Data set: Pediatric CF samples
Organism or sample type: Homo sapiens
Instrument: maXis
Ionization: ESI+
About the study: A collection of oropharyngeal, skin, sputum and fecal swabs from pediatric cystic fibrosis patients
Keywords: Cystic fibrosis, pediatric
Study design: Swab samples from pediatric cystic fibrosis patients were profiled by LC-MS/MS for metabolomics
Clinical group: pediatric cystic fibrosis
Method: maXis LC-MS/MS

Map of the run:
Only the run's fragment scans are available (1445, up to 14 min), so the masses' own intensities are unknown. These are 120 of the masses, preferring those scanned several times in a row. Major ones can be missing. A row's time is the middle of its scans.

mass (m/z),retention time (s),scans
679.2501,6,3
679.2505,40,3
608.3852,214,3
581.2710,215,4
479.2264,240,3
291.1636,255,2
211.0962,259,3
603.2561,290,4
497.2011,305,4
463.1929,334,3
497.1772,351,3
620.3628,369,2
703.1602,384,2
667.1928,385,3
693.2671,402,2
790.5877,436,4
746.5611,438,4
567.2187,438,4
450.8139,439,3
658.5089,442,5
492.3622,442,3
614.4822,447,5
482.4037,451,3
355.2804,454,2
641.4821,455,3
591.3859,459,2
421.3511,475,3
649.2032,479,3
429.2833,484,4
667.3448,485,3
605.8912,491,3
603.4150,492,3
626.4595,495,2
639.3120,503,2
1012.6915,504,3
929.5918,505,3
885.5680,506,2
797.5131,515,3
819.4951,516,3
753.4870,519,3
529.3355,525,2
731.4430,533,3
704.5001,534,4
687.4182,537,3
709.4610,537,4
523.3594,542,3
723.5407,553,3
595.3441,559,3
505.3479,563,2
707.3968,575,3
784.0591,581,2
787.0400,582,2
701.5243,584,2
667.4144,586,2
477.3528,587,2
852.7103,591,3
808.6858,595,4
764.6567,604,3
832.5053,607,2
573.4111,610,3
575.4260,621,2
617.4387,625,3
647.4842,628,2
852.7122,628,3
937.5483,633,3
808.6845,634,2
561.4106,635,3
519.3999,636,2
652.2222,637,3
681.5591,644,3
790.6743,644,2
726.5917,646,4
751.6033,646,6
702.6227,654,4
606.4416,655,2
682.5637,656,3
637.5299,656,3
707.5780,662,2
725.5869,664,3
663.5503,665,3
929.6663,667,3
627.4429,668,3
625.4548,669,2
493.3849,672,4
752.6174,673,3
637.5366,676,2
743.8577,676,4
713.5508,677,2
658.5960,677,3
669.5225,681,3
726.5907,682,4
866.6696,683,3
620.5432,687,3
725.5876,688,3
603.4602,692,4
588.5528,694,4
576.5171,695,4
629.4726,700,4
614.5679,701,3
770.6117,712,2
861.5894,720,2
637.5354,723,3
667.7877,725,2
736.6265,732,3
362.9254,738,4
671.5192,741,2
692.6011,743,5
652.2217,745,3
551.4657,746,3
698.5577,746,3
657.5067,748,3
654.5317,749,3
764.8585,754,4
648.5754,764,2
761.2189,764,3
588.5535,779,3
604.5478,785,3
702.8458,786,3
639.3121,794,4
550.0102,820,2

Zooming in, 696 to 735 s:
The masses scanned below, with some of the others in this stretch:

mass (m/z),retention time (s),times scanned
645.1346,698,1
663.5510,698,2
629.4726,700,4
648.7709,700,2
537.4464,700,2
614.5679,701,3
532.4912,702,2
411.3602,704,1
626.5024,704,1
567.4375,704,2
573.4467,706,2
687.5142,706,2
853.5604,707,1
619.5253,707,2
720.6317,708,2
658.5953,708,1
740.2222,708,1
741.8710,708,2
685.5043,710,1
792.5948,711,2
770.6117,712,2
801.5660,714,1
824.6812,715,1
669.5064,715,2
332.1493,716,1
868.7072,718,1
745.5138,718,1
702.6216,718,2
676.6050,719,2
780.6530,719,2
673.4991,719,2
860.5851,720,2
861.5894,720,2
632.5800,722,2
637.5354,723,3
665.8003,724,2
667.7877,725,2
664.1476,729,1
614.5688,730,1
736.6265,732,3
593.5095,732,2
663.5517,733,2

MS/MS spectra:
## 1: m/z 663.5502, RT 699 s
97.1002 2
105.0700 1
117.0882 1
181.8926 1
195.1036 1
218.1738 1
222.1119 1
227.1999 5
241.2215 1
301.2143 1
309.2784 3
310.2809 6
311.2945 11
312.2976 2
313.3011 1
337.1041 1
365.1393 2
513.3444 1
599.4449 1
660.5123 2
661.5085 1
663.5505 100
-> Ion formula probably C41H75O6+. This scan alone may not settle the call.
Fragment ions:
- 97.1002 C7H13+
- 105.0700 C8H9+
- 227.1999 C14H27O2+
- 301.2143 C20H29O2+
- 309.2784 C20H37O2+
- 311.2945 C20H39O2+
- 663.5505 C41H75O6+ (precursor)

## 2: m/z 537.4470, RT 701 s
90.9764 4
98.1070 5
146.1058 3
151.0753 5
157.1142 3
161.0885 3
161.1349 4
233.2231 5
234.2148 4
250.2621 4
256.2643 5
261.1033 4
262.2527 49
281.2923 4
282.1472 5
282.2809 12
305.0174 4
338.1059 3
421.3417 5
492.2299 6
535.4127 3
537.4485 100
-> The ion is C31H62NaO5+. Another ion of the same compound would help confirm this.

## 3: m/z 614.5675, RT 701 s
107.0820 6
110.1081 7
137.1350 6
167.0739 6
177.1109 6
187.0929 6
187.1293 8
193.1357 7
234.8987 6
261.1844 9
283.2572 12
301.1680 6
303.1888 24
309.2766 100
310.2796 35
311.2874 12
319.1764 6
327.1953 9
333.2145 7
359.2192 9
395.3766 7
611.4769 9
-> Ion formula probably C37H76NO5+. This scan alone may not settle the call.
Fragment ions:
- 261.1844 C17H25O2+
- 309.2766 C20H37O2+

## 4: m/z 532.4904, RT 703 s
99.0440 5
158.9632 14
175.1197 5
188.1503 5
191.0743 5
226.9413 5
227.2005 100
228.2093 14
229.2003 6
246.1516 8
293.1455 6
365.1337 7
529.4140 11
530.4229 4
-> C31H66NO5+; most likely C31H62O5 as [M+NH4]+. No structure assigned. This scan alone may not settle the call.
Ranked candidates for C31H62O5 [M+NH4]+:
- 2-[2-(2-tridecoxyethoxy)ethoxy]ethyl dodecanoate, CCCCCCCCCCCCCOCCOCCOCCOC(=O)CCCCCCCCCCC, p=28%
- something else, p=72%
Fragment ions:
- 99.0440 C5H7O2+
- 227.2005 C14H27O2+

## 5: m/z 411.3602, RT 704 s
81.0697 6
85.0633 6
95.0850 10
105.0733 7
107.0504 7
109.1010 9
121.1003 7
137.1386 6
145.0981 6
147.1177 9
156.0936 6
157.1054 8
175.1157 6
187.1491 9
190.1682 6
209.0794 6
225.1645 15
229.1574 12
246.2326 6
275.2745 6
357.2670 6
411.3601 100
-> Ion formula probably C29H47O+.

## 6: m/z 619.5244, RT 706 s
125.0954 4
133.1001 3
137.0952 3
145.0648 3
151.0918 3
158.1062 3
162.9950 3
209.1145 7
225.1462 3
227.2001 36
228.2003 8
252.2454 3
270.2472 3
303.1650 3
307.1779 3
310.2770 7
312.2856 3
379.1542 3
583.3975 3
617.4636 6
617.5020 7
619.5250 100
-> Ion formula probably C37H72NaO5+. Another ion of the same compound would help confirm this.
Fragment ions:
- 125.0954 C8H13O+
- 133.1001 C10H13+
- 137.0952 C9H13O+
- 145.0648 C10H9O+
- 209.1145 C10H18NaO3+
- 225.1462 C11H22NaO3+
- 227.2001 C14H27O2+
- 619.5250 C37H72NaO5+ (precursor)

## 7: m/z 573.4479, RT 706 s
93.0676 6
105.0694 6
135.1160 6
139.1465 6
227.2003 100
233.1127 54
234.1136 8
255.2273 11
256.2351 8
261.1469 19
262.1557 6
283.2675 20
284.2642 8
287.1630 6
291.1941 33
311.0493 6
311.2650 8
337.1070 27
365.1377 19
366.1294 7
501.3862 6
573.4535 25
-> By mass alone: 135.1160 C10H15+, 105.0694 C8H9+. No confident formula. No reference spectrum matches.

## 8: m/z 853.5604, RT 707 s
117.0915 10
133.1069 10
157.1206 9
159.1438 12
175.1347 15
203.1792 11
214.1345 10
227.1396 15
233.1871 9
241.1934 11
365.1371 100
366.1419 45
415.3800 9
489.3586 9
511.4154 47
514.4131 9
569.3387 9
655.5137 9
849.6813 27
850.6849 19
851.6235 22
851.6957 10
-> By mass alone: 117.0915 C6H13O2+. No confident formula. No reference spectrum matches.

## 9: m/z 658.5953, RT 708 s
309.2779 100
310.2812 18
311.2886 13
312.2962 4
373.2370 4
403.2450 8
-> Ion formula probably C39H80NO6+.
Ranked candidates for C39H76O6 [M+NH4]+:
- CCCCCCCCC=CCCCCCCCC(=O)OCCOCCOCCOCCOCCCCCCCCCCCCC (in silico), p=15%
- something else, p=85%
Fragment ions:
- 309.2779 C20H37O2+

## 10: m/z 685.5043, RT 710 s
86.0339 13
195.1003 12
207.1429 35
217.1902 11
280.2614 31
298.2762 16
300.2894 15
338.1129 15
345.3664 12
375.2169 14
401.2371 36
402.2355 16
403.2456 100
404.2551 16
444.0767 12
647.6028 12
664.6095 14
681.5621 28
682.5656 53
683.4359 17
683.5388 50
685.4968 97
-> No confident formula. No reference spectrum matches.

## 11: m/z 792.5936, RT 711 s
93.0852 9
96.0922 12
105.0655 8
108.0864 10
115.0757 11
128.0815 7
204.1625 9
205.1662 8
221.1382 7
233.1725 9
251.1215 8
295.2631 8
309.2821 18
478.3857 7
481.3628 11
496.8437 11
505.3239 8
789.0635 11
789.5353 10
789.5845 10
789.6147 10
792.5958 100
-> The ion is C44H83NNaO9+. Another ion of the same compound would help confirm this.

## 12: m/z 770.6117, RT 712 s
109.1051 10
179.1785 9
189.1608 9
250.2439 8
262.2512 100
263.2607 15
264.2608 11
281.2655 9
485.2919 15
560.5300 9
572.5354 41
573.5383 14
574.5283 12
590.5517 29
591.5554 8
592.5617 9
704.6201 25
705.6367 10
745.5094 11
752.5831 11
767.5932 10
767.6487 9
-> C44H84NO9+; most likely C44H83NO9 as [M+H]+. No structure assigned.
Fragment ions:
- 179.1785 C13H23+
- 262.2512 C18H32N+
- 574.5283 C38H70O3+•
- 590.5517 C38H72NO3+
- 592.5617 C38H74NO3+

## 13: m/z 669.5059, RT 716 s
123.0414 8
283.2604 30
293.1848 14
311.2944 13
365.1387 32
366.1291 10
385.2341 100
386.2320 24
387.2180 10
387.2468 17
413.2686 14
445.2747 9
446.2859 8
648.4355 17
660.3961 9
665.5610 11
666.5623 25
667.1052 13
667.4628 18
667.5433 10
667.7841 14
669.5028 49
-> Ion formula probably C42H69O6+.

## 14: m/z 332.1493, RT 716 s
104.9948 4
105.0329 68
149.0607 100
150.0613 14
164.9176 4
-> Ion formula probably C18H22NO5+. This scan alone may not settle the call.

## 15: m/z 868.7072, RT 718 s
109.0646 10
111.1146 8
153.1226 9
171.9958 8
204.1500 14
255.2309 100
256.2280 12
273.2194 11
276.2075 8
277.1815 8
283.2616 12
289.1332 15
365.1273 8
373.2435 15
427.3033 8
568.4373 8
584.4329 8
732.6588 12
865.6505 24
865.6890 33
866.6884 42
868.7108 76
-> By mass alone: 109.0646 C7H9O+. No confident formula. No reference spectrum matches.

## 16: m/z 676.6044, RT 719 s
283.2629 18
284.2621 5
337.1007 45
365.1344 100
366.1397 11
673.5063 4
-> Ion formula probably C39H82NO7+.

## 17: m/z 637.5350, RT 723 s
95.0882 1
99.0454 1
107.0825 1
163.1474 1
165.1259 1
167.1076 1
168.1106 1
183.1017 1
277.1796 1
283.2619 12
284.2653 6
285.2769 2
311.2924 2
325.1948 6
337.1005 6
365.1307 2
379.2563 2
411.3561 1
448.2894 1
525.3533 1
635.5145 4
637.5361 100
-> Ion formula probably C39H73O6+. This scan alone may not settle the call.

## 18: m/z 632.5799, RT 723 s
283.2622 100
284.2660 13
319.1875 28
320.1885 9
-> Tentatively CCCCCCCCCCCCCCCC(=O)OCCOCCOCCOCCOCCCCCCCCCCCCC or a related isomer (C37H74O6, [M+NH4]+). Likely class: Fatty Acyls.
Ranked candidates for C37H74O6 [M+NH4]+:
- CCCCCCCCCCCCCCCC(=O)OCCOCCOCCOCCOCCCCCCCCCCCCC, p=39%
- something else, p=61%
Fragment ions:
- 283.2622 C18H35O2+

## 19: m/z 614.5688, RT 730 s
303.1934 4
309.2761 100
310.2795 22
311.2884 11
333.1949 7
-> Ion formula probably C37H76NO5+. This scan alone may not settle the call.

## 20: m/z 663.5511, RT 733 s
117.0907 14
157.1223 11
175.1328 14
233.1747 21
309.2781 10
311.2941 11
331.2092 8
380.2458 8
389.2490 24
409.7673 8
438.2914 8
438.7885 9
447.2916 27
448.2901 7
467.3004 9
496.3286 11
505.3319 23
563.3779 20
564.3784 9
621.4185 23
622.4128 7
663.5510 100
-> By mass alone: 157.1223 C9H17O2+, 117.0907 C6H13O2+. No confident formula. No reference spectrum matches.

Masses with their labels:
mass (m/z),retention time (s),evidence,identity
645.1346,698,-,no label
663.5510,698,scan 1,tentatively C41H75O6+
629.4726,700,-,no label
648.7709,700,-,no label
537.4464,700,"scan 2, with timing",probably [M+Na]+ of the molecule that gives 532.4912 (C31H62O5)
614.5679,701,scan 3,tentatively C37H76NO5+
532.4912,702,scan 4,probably C31H62O5 [M+NH4]+
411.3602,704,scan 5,tentatively C29H47O+
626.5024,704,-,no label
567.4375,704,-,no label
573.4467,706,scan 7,no label
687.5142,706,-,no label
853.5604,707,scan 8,no label
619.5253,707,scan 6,tentatively C37H72NaO5+
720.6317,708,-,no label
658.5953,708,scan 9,tentatively C39H80NO6+
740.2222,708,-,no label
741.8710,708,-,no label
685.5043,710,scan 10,no label
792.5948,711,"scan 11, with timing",probably [M+Na]+ of the molecule that gives 770.6117 (C44H83NO9)
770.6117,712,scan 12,probably C44H83NO9 [M+H]+
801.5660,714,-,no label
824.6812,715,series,"probably an ethoxylated polymer, in a series with steps of C2H4O"
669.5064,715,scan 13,tentatively C42H69O6+
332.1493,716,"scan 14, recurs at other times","tentatively C18H22NO5+ (perhaps background, or a peak's tail)"
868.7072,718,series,"probably an ethoxylated polymer, in a series with steps of C2H4O"
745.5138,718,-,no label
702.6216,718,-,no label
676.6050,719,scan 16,tentatively C39H82NO7+
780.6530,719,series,"probably an ethoxylated polymer, in a series with steps of C2H4O"
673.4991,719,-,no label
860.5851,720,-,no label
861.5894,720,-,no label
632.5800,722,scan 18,"tentatively CCCCCCCCCCCCCCCC(=O)OCCOCCOCCOCCOCCCCCCCCCCCCC or an isomer, C37H74O6 [M+NH4]+, usually a lab contaminant"
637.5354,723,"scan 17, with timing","tentatively C39H73O6+, though it may just be [M+Na]+ of the molecule that gives 632.5800 (C37H74O6), usually a lab contaminant"
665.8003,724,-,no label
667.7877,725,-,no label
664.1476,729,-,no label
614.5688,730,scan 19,tentatively C37H76NO5+
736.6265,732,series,"probably an ethoxylated polymer, in a series with steps of C2H4O"
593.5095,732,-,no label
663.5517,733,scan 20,no label

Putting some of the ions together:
- At 702 s, 2 masses probably come from one molecule, C31H62O5: 532.4912 [M+NH4]+ and 537.4464 [M+Na]+.
- At 712 s, 2 masses probably come from one molecule, C44H83NO9: 770.6117 [M+H]+ and 792.5948 [M+Na]+.